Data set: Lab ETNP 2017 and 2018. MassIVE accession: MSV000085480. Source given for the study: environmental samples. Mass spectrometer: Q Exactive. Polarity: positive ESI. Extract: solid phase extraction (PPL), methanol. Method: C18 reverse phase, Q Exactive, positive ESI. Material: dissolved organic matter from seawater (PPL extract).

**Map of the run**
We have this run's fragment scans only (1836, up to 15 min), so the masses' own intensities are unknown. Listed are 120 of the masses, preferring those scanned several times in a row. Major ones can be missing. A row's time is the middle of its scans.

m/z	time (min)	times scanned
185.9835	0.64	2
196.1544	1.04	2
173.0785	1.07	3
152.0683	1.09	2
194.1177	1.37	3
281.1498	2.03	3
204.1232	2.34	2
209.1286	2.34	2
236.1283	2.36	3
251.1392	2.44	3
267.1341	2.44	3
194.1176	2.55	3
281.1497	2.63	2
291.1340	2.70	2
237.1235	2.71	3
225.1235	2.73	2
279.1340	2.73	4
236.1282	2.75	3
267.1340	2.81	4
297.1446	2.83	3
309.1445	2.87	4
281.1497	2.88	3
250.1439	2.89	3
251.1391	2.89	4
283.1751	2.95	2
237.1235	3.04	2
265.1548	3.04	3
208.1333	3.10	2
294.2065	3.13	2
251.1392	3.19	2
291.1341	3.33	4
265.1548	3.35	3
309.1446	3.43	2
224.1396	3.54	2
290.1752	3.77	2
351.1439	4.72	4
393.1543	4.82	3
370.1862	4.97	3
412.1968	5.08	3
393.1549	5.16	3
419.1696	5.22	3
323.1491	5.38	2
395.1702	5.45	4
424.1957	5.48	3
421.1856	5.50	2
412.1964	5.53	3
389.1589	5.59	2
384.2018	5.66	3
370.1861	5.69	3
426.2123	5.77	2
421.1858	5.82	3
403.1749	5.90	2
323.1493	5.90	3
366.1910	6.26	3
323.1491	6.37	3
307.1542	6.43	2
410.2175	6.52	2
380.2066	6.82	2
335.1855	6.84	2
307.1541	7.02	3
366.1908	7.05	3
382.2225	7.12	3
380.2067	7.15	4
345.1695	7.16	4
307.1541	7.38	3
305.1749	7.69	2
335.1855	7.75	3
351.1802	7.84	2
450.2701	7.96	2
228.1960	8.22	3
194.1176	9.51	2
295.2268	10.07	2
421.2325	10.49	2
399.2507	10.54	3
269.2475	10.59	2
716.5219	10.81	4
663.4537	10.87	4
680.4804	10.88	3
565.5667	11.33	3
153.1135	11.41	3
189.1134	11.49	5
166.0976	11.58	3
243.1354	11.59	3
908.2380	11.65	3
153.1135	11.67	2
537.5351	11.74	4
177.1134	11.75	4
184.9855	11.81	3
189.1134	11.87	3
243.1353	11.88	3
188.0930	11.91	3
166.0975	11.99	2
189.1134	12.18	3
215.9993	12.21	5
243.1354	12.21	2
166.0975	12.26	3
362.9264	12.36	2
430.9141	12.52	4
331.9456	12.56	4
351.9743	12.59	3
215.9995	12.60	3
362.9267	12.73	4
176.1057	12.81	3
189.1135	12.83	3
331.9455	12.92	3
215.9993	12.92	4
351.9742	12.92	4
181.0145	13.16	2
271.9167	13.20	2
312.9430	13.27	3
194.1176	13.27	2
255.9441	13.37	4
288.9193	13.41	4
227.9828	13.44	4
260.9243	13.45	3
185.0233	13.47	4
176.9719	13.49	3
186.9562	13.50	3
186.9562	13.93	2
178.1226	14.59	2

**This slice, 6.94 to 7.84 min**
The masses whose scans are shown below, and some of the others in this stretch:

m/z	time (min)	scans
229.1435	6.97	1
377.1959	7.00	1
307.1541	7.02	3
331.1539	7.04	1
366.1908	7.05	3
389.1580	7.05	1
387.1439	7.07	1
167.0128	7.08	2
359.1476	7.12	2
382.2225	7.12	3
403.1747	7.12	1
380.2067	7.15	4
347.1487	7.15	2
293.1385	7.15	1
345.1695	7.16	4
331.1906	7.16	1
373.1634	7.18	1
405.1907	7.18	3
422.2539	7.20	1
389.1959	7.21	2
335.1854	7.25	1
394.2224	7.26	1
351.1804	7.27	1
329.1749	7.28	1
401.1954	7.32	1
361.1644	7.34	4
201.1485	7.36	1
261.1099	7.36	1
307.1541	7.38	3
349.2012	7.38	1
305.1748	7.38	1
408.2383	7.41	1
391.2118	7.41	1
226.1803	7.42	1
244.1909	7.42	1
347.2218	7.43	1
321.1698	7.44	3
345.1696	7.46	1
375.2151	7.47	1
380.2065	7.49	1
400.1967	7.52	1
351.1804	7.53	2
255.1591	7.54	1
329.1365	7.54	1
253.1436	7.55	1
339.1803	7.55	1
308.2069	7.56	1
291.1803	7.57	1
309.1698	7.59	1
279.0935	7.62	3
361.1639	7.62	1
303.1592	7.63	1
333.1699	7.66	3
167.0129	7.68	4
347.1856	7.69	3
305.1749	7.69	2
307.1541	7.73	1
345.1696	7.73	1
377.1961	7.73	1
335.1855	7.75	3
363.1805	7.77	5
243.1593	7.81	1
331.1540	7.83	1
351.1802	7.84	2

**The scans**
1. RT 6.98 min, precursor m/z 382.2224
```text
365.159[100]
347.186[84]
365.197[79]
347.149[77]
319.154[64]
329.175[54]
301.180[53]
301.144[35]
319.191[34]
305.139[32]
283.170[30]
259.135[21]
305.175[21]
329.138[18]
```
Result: Likely formula C20H28O6 ([M+NH4]+, ion C20H32NO6+). (p = 0.95).
Assigned peaks: 283.170 = C19H23O2+ | 301.144 = C18H21O4+ | 301.180 = C19H25O3+ | 305.139 = C17H21O5+ | 305.175 = C18H25O4+ | 319.154 = C18H23O5+ | 319.191 = C19H27O4+ | 329.175 = C20H25O4+ | 347.186 = C20H27O5+ | 365.197 = C20H29O6+

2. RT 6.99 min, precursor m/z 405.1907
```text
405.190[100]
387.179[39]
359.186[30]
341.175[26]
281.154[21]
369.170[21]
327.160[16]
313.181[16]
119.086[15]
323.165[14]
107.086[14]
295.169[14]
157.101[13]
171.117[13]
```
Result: Likely formula C22H28O7 ([M+H]+, ion C22H29O7+). (p = 0.86).
Assigned peaks: 107.086 = C8H11+ | 119.086 = C9H11+ | 157.101 = C12H13+ | 171.117 = C13H15+ | 281.154 = C19H21O2+ | 295.169 = C20H23O2+ | 313.181 = C20H25O3+ | 323.165 = C21H23O3+ | 327.160 = C20H23O4+ | 341.175 = C21H25O4+ | 359.186 = C21H27O5+ | 369.170 = C22H25O5+ | 405.190 = C22H29O7+ precursor

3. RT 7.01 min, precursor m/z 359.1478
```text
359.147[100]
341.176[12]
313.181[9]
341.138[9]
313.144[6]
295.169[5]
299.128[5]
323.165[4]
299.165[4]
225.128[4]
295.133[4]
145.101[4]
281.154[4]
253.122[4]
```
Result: The ion is C20H23O6+. Possibly formed in the source. (p = 0.96).
Assigned peaks: 145.101 = C11H13+ | 225.128 = C16H17O+ | 253.122 = C17H17O2+ | 281.154 = C19H21O2+ | 295.133 = C19H19O3+ | 299.128 = C18H19O4+ | 313.144 = C19H21O4+ | 341.138 = C20H21O5+ | 359.147 = C20H23O6+ precursor

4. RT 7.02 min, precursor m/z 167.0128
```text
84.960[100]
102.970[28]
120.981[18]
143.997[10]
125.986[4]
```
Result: Reads as inorganic or metal-containing ion. (p = 0.80)

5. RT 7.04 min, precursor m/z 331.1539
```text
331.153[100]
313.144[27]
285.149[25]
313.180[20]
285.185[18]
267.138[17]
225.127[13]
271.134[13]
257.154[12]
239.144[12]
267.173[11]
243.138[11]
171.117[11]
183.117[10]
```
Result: The ion is C19H23O5+. (p = 1.00).
Assigned peaks: 171.117 = C13H15+ | 183.117 = C14H15+ | 225.127 = C16H17O+ | 239.144 = C17H19O+ | 243.138 = C16H19O2+ | 257.154 = C17H21O2+ | 267.138 = C18H19O2+ | 271.134 = C17H19O3+ | 285.149 = C18H21O3+ | 313.144 = C19H21O4+ | 331.153 = C19H23O5+ precursor

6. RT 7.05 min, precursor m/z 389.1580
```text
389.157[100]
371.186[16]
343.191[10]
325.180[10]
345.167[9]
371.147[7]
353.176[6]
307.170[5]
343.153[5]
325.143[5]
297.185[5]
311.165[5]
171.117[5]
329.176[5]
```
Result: Best ion formula, uncertain: C19H26NaO7+. (p = 0.74).
Assigned peaks: 171.117 = C13H15+ | 343.153 = C18H24NaO5+ | 345.167 = C18H26NaO5+ | 371.147 = C19H24NaO6+ | 389.157 = C19H26NaO7+ precursor

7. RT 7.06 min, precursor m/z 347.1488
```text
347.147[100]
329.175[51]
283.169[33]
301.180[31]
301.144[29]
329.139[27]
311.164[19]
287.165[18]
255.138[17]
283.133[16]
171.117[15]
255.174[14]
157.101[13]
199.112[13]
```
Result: Likely formula C19H22O6 ([M+H]+, ion C19H23O6+). (p = 0.92).
Assigned peaks: 157.101 = C12H13+ | 171.117 = C13H15+ | 199.112 = C14H15O+ | 255.138 = C17H19O2+ | 283.133 = C18H19O3+ | 301.144 = C18H21O4+ | 329.139 = C19H21O5+ | 347.147 = C19H23O6+ precursor

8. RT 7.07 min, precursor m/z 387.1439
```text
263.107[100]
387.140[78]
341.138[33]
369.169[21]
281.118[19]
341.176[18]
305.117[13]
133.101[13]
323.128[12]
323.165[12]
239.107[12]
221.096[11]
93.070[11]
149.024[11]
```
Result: Best ion formula, uncertain: C21H23O7+. Possibly formed in the source. (p = 0.60).
Assigned peaks: 93.070 = C7H9+ | 133.101 = C10H13+ | 149.024 = C8H5O3+ | 221.096 = C16H13O+ | 239.107 = C16H15O2+ | 263.107 = C18H15O2+ | 281.118 = C18H17O3+ | 305.117 = C20H17O3+ | 323.128 = C20H19O4+ | 341.138 = C20H21O5+ | 387.140 = C21H23O7+ precursor

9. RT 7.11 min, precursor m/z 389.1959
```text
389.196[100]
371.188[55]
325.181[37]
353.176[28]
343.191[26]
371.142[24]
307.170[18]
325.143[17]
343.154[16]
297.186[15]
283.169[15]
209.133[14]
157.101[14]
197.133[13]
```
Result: The ion is C22H29O6+. (p = 0.99).
Assigned peaks: 157.101 = C12H13+ | 197.133 = C15H17+ | 209.133 = C16H17+ | 283.169 = C19H23O2+ | 297.186 = C20H25O2+ | 307.170 = C21H23O2+ | 325.143 = C20H21O4+ | 325.181 = C21H25O3+ | 343.154 = C20H23O5+ | 343.191 = C21H27O4+ | 353.176 = C22H25O4+ | 389.196 = C22H29O6+ precursor

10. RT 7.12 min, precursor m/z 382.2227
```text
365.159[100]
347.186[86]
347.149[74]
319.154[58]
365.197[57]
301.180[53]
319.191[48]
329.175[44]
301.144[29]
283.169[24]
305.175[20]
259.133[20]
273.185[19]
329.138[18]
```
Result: Likely formula C20H28O6 ([M+NH4]+, ion C20H32NO6+). (p = 0.94).
Assigned peaks: 273.185 = C18H25O2+ | 283.169 = C19H23O2+ | 301.144 = C18H21O4+ | 301.180 = C19H25O3+ | 305.175 = C18H25O4+ | 319.154 = C18H23O5+ | 319.191 = C19H27O4+ | 329.175 = C20H25O4+ | 347.186 = C20H27O5+ | 365.197 = C20H29O6+

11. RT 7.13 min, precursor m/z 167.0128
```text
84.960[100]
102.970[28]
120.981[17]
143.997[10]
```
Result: Reads as inorganic or metal-containing ion. (p = 0.80)

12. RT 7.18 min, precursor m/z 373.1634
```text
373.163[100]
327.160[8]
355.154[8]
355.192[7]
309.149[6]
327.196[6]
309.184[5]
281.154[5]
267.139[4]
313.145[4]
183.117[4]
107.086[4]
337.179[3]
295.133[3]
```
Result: Best ion formula, uncertain: C21H25O6+. Possibly formed in the source. (p = 0.86).
Assigned peaks: 107.086 = C8H11+ | 183.117 = C14H15+ | 267.139 = C18H19O2+ | 281.154 = C19H21O2+ | 295.133 = C19H19O3+ | 309.149 = C20H21O3+ | 313.145 = C19H21O4+ | 327.160 = C20H23O4+ | 355.154 = C21H23O5+ | 373.163 = C21H25O6+ precursor

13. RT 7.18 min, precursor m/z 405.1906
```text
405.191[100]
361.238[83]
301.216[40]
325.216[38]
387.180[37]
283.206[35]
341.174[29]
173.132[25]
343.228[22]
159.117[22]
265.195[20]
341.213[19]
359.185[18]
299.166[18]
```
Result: Best ion formula, uncertain: C22H29O7+. (p = 0.53).
Assigned peaks: 159.117 = C12H15+ | 173.132 = C13H17+ | 265.195 = C20H25+ | 283.206 = C20H27O+ | 299.166 = C19H23O3+ | 341.174 = C21H25O4+ | 359.185 = C21H27O5+ | 387.180 = C22H27O6+ | 405.191 = C22H29O7+ precursor

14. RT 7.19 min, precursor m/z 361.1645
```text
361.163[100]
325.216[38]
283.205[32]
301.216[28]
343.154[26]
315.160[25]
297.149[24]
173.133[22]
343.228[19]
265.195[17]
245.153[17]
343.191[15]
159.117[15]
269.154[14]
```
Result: The ion is C20H25O6+. (p = 0.97).
Assigned peaks: 159.117 = C12H15+ | 173.133 = C13H17+ | 245.153 = C16H21O2+ | 269.154 = C18H21O2+ | 297.149 = C19H21O3+ | 315.160 = C19H23O4+ | 343.154 = C20H23O5+ | 361.163 = C20H25O6+ precursor

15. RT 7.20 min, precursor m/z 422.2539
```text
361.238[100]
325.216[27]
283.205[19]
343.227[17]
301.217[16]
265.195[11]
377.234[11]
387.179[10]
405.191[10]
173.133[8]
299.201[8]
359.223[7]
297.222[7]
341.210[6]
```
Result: Likely formula C23H32O6 ([M+NH4]+, ion C23H36NO6+). (p = 0.84).
Assigned peaks: 173.133 = C13H17+ | 265.195 = C20H25+ | 283.205 = C20H27O+ | 297.222 = C21H29O+ | 299.201 = C20H27O2+ | 301.217 = C20H29O2+ | 325.216 = C22H29O2+ | 343.227 = C22H31O3+ | 359.223 = C22H31O4+ | 361.238 = C22H33O4+ | 377.234 = C22H33O5+

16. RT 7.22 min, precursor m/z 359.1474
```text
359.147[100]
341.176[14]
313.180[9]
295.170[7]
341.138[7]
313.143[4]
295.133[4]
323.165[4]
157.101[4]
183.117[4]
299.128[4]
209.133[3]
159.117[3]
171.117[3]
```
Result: Best ion formula, uncertain: C20H23O6+. Possibly formed in the source. (p = 0.78).
Assigned peaks: 157.101 = C12H13+ | 159.117 = C12H15+ | 171.117 = C13H15+ | 183.117 = C14H15+ | 209.133 = C16H17+ | 295.133 = C19H19O3+ | 299.128 = C18H19O4+ | 313.143 = C19H21O4+ | 341.138 = C20H21O5+ | 359.147 = C20H23O6+ precursor

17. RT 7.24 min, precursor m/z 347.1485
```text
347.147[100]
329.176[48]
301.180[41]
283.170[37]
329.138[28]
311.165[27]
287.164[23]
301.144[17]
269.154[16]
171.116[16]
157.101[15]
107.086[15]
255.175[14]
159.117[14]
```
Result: Neutral losses: H2O to 329.138, CH2O2 to 301.144, C6H8O6 to 171.116. Small ions: 171.116 C13H15+, 159.117 C12H15+, 157.101 C12H13+, 107.086 C8H11+.

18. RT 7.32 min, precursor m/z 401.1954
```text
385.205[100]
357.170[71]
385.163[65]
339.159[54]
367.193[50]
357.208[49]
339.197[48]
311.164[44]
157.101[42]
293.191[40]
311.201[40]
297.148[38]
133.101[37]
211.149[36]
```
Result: Best ion formula, uncertain: C23H29O6+. This scan alone may not settle the call. (p = 0.78).
Assigned peaks: 133.101 = C10H13+ | 157.101 = C12H13+ | 211.149 = C16H19+ | 293.191 = C21H25O+ | 297.148 = C19H21O3+ | 311.164 = C20H23O3+ | 311.201 = C21H27O2+ | 339.159 = C21H23O4+ | 339.197 = C22H27O3+ | 357.170 = C21H25O5+
Candidates for C23H28O6 [M+H]+, with the chance of each: CC12CCC(=O)C=C1CC(C(=O)O)C1C3CCC4(CCC(=O)O4)C3(C)CC3OC312 18% | CC12CC3OC34C(C3CC5(CC(=O)CCC54C)OC3=O)C1CCC21CCC(=O)O1 7% | not listed 75%

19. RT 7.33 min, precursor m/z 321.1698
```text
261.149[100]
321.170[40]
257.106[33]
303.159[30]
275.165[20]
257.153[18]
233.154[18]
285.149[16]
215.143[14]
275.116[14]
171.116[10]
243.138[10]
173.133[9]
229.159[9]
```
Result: Likely formula C18H24O5 ([M+H]+, ion C18H25O5+). (p = 0.84).
Assigned peaks: 171.116 = C13H15+ | 173.133 = C13H17+ | 215.143 = C15H19O+ | 229.159 = C16H21O+ | 233.154 = C15H21O2+ | 243.138 = C16H19O2+ | 261.149 = C16H21O3+ | 275.165 = C17H23O3+ | 285.149 = C18H21O3+ | 303.159 = C18H23O4+ | 321.170 = C18H25O5+ precursor

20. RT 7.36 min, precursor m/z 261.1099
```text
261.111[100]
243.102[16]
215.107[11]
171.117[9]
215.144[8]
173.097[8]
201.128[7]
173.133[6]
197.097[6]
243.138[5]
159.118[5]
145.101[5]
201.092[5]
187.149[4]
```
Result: Likely formula C13H18O4 ([M+Na]+, ion C13H18NaO4+). This scan alone may not settle the call. (p = 0.82).
Assigned peaks: 145.101 = C11H13+ | 159.118 = C12H15+ | 173.097 = C12H13O+ | 201.092 = C13H13O2+ | 261.111 = C13H18NaO4+ precursor

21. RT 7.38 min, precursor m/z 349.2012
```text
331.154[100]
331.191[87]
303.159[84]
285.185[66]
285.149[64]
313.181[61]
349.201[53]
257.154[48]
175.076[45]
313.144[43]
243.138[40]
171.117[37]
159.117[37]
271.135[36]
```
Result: Likely formula C20H28O5 ([M+H]+, ion C20H29O5+). (p = 0.85).
Assigned peaks: 159.117 = C12H15+ | 171.117 = C13H15+ | 175.076 = C11H11O2+ | 243.138 = C16H19O2+ | 257.154 = C17H21O2+ | 285.149 = C18H21O3+ | 285.185 = C19H25O2+ | 303.159 = C18H23O4+ | 313.181 = C20H25O3+ | 331.191 = C20H27O4+ | 349.201 = C20H29O5+ precursor

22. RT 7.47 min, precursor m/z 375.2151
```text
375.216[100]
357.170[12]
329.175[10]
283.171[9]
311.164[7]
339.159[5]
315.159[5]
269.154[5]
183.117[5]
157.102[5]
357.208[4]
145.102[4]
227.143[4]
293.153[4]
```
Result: Small ions: 157.102 C12H13+, 145.102 C11H13+.

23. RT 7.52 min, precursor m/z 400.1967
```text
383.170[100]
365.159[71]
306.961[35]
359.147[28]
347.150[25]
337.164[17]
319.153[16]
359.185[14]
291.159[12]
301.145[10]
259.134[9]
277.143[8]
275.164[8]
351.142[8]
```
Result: Likely formula C19H26O8 ([M+NH4]+, ion C19H30NO8+). (p = 0.82).
Assigned peaks: 259.134 = C16H19O3+ | 275.164 = C17H23O3+ | 277.143 = C16H21O4+ | 291.159 = C17H23O4+ | 319.153 = C18H23O5+ | 337.164 = C18H25O6+ | 347.150 = C19H23O6+ | 365.159 = C19H25O7+ | 383.170 = C19H27O8+

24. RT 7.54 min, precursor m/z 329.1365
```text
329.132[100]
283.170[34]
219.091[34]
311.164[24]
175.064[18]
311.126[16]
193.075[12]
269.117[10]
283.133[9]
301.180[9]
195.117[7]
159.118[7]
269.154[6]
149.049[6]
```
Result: Neutral losses: H2O to 311.126. Small ions: 159.118 C12H15+.

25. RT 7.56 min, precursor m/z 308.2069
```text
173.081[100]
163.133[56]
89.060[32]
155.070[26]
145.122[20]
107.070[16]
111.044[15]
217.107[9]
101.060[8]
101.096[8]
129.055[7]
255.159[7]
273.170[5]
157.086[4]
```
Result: The ion is C14H30NO6+. (p = 1.00).
Assigned peaks: 89.060 = C4H9O2+ | 101.060 = C5H9O2+ | 101.096 = C6H13O+ | 107.070 = C4H11O3+ | 111.044 = C6H7O2+ | 129.055 = C6H9O3+ | 145.122 = C8H17O2+ | 155.070 = C8H11O3+ | 157.086 = C8H13O3+ | 163.133 = C8H19O3+ | 255.159 = C14H23O4+ | 273.170 = C14H25O5+

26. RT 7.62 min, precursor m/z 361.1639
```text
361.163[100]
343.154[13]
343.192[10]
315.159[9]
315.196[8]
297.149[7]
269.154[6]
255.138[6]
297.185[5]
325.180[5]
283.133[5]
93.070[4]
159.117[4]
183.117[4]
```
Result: Neutral losses: H2O to 343.154, CH2O2 to 315.159, CH2O2 + H2O to 297.149. Small ions: 159.117 C12H15+, 93.070 C7H9+.

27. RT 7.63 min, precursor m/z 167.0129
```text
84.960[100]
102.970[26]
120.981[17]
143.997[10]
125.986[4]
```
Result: Reads as inorganic or metal-containing ion. (p = 0.80)

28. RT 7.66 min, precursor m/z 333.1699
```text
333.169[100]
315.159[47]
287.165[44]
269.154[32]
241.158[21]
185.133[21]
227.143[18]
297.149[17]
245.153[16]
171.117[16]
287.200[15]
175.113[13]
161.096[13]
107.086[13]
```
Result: The ion is C19H25O5+. (p = 1.00).
Assigned peaks: 107.086 = C8H11+ | 161.096 = C11H13O+ | 171.117 = C13H15+ | 175.113 = C12H15O+ | 185.133 = C14H17+ | 227.143 = C16H19O+ | 241.158 = C17H21O+ | 245.153 = C16H21O2+ | 269.154 = C18H21O2+ | 287.165 = C18H23O3+ | 297.149 = C19H21O3+ | 315.159 = C19H23O4+ | 333.169 = C19H25O5+ precursor

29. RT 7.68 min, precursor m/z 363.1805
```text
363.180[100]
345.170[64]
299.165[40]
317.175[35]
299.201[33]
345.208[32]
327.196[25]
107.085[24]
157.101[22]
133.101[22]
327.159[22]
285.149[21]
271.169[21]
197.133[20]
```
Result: Likely formula C20H26O6 ([M+H]+, ion C20H27O6+). (p = 0.91).
Assigned peaks: 107.085 = C8H11+ | 133.101 = C10H13+ | 157.101 = C12H13+ | 197.133 = C15H17+ | 271.169 = C18H23O2+ | 285.149 = C18H21O3+ | 299.165 = C19H23O3+ | 317.175 = C19H25O4+ | 327.159 = C20H23O4+ | 345.170 = C20H25O5+ | 363.180 = C20H27O6+ precursor

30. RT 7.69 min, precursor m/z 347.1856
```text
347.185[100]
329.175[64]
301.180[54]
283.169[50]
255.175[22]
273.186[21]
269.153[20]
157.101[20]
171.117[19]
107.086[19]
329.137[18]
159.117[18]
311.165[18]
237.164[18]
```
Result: The ion is C20H27O5+. (p = 1.00).
Assigned peaks: 107.086 = C8H11+ | 157.101 = C12H13+ | 159.117 = C12H15+ | 171.117 = C13H15+ | 237.164 = C18H21+ | 255.175 = C18H23O+ | 269.153 = C18H21O2+ | 273.186 = C18H25O2+ | 283.169 = C19H23O2+ | 301.180 = C19H25O3+ | 311.165 = C20H23O3+ | 329.175 = C20H25O4+ | 347.185 = C20H27O5+ precursor

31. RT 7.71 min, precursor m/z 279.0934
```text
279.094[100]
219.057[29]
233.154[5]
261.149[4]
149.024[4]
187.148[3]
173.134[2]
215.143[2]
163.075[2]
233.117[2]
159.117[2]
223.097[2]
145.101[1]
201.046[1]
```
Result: The ion is C18H16OP+.

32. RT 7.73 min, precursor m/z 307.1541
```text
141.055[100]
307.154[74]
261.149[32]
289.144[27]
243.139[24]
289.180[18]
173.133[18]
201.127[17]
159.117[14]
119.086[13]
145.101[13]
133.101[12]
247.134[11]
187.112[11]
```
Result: Likely formula C17H22O5 ([M+H]+, ion C17H23O5+). (p = 0.78).
Assigned peaks: 119.086 = C9H11+ | 133.101 = C10H13+ | 141.055 = C7H9O3+ | 145.101 = C11H13+ | 159.117 = C12H15+ | 173.133 = C13H17+ | 187.112 = C13H15O+ | 201.127 = C14H17O+ | 243.139 = C16H19O2+ | 261.149 = C16H21O3+ | 289.144 = C17H21O4+ | 307.154 = C17H23O5+ precursor
Candidates for C17H22O5 [M+H]+, with the chance of each: Tenulin, CC1CC2OC(=O)C3(C)C2C(OC3(C)O)C2(C)C(=O)C=CC12 12% | not listed 88%

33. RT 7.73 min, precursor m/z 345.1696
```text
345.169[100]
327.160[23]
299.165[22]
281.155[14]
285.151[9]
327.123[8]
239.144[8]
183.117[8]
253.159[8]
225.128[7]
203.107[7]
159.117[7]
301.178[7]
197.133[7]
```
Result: The ion is C20H25O5+. (p = 1.00).
Assigned peaks: 159.117 = C12H15+ | 183.117 = C14H15+ | 197.133 = C15H17+ | 203.107 = C13H15O2+ | 225.128 = C16H17O+ | 239.144 = C17H19O+ | 253.159 = C18H21O+ | 281.155 = C19H21O2+ | 299.165 = C19H23O3+ | 327.160 = C20H23O4+ | 345.169 = C20H25O5+ precursor

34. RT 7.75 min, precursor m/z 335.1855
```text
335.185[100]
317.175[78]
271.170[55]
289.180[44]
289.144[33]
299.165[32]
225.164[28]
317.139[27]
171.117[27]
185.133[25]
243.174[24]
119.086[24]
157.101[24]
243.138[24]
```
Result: The ion is C19H27O5+. (p = 1.00).
Assigned peaks: 119.086 = C9H11+ | 157.101 = C12H13+ | 171.117 = C13H15+ | 185.133 = C14H17+ | 225.164 = C17H21+ | 243.138 = C16H19O2+ | 243.174 = C17H23O+ | 271.170 = C18H23O2+ | 289.144 = C17H21O4+ | 289.180 = C18H25O3+ | 299.165 = C19H23O3+ | 317.175 = C19H25O4+ | 335.185 = C19H27O5+ precursor

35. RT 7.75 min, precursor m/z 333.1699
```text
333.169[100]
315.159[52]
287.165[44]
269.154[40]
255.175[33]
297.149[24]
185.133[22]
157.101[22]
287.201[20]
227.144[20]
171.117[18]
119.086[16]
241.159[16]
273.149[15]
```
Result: The ion is C19H25O5+. (p = 1.00).
Assigned peaks: 119.086 = C9H11+ | 157.101 = C12H13+ | 171.117 = C13H15+ | 185.133 = C14H17+ | 227.144 = C16H19O+ | 241.159 = C17H21O+ | 255.175 = C18H23O+ | 269.154 = C18H21O2+ | 273.149 = C17H21O3+ | 287.165 = C18H23O3+ | 297.149 = C19H21O3+ | 315.159 = C19H23O4+ | 333.169 = C19H25O5+ precursor

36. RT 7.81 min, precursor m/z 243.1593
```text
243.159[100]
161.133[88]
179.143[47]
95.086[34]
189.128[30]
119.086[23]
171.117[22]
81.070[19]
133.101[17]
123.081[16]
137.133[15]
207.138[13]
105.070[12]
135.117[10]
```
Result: Likely formula C13H22O4 ([M+H]+, ion C13H23O4+). (p = 0.97). Class: Fatty Acyls.
Assigned peaks: 81.070 = C6H9+ | 95.086 = C7H11+ | 105.070 = C8H9+ | 119.086 = C9H11+ | 123.081 = C8H11O+ | 133.101 = C10H13+ | 135.117 = C10H15+ | 137.133 = C10H17+ | 161.133 = C12H17+ | 171.117 = C13H15+ | 179.143 = C12H19O+ | 189.128 = C13H17O+ | 207.138 = C13H19O2+ | 243.159 = C13H23O4+ precursor

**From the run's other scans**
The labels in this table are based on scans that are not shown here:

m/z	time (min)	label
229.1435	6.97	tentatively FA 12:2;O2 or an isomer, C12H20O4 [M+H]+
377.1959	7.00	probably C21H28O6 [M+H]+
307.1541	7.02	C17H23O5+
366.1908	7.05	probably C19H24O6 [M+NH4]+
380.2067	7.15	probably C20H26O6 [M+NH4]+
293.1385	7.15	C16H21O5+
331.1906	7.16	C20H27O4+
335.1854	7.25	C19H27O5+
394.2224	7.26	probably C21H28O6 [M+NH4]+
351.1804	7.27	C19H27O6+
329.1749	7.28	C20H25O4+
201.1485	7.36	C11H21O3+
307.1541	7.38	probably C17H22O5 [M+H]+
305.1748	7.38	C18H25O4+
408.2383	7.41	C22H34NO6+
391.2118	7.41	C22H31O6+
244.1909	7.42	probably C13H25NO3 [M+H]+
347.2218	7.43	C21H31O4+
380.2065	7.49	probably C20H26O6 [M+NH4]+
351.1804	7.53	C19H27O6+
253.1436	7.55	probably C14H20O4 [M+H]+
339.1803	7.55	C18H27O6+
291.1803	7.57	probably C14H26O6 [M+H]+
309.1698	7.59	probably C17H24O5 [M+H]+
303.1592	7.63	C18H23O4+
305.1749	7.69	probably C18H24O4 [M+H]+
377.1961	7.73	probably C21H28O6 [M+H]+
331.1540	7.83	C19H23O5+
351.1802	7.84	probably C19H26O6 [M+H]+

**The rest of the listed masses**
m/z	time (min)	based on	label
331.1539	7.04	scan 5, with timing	probably [M+H-H2O]+ of the molecule that gives 366.1908 (C19H24O6)
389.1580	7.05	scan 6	tentatively C19H26NaO7+
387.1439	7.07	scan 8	tentatively C21H23O7+
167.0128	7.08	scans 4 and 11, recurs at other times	probably an inorganic or metal-containing ion (perhaps background, or a peak's tail)
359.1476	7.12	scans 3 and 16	probably C20H23O6+
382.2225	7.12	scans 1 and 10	probably C20H28O6 [M+NH4]+
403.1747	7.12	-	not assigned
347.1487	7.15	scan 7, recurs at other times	probably C19H22O6 [M+H]+ (perhaps background, or a peak's tail)
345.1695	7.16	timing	probably [M+H-H2O]+ of the molecule that gives 380.2067 (C20H26O6)
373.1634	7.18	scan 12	tentatively C21H25O6+
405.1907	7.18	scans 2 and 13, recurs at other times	probably C22H28O7 [M+H]+ (perhaps background, or a peak's tail)
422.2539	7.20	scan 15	probably C23H32O6 [M+NH4]+
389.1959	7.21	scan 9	C22H29O6+
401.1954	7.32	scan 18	tentatively C23H29O6+
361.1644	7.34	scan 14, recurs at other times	C20H25O6+ (perhaps background, or a peak's tail)
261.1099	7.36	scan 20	probably C13H18O4 [M+Na]+
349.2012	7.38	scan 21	probably C20H28O5 [M+H]+
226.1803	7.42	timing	probably [M+H-H2O]+ of the molecule that gives 244.1909 (C13H25NO3)
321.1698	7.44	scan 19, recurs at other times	probably C18H24O5 [M+H]+ (perhaps background, or a peak's tail)
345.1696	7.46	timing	probably [M+H-H2O]+ of the molecule that gives 380.2065 (C20H26O6)
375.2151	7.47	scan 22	not assigned
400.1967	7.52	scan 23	probably C19H26O8 [M+NH4]+
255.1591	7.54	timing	probably [M+H-2H2O]+ of the molecule that gives 291.1803 (C14H26O6)
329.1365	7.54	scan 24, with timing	probably [M+K]+ of the molecule that gives 291.1803 (C14H26O6)
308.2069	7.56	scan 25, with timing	probably [M+NH4]+ of the molecule that gives 291.1803 (C14H26O6)
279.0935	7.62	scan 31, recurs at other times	probably C18H16OP+ (perhaps background, or a peak's tail)
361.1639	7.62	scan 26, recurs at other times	not assigned (perhaps background, or a peak's tail)
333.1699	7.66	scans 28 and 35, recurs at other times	C19H25O5+ (perhaps background, or a peak's tail)
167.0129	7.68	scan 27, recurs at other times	probably an inorganic or metal-containing ion (perhaps background, or a peak's tail)
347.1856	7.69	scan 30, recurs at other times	C20H27O5+ (perhaps background, or a peak's tail)
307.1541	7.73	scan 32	probably C17H22O5 [M+H]+
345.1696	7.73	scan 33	C20H25O5+
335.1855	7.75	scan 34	C19H27O5+
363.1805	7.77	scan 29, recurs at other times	probably C20H26O6 [M+H]+ (perhaps background, or a peak's tail)
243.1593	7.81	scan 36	probably C13H22O4 [M+H]+

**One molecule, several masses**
- At 7.05 min, 2 masses probably come from one molecule, C19H24O6: 366.1908 [M+NH4]+ and 331.1539 [M+H-H2O]+.
- At 7.15 min, 2 masses probably come from one molecule, C20H26O6: 380.2067 [M+NH4]+ and 345.1695 [M+H-H2O]+.
- At 7.42 min, 2 masses probably come from one molecule, C13H25NO3: 244.1909 [M+H]+ and 226.1803 [M+H-H2O]+.
- At 7.49 min, 2 masses probably come from one molecule, C20H26O6: 380.2065 [M+NH4]+ and 345.1696 [M+H-H2O]+.
- At 7.57 min, 4 masses probably come from one molecule, C14H26O6: 291.1803 [M+H]+, 308.2069 [M+NH4]+, 329.1365 [M+K]+ and 255.1591 [M+H-2H2O]+.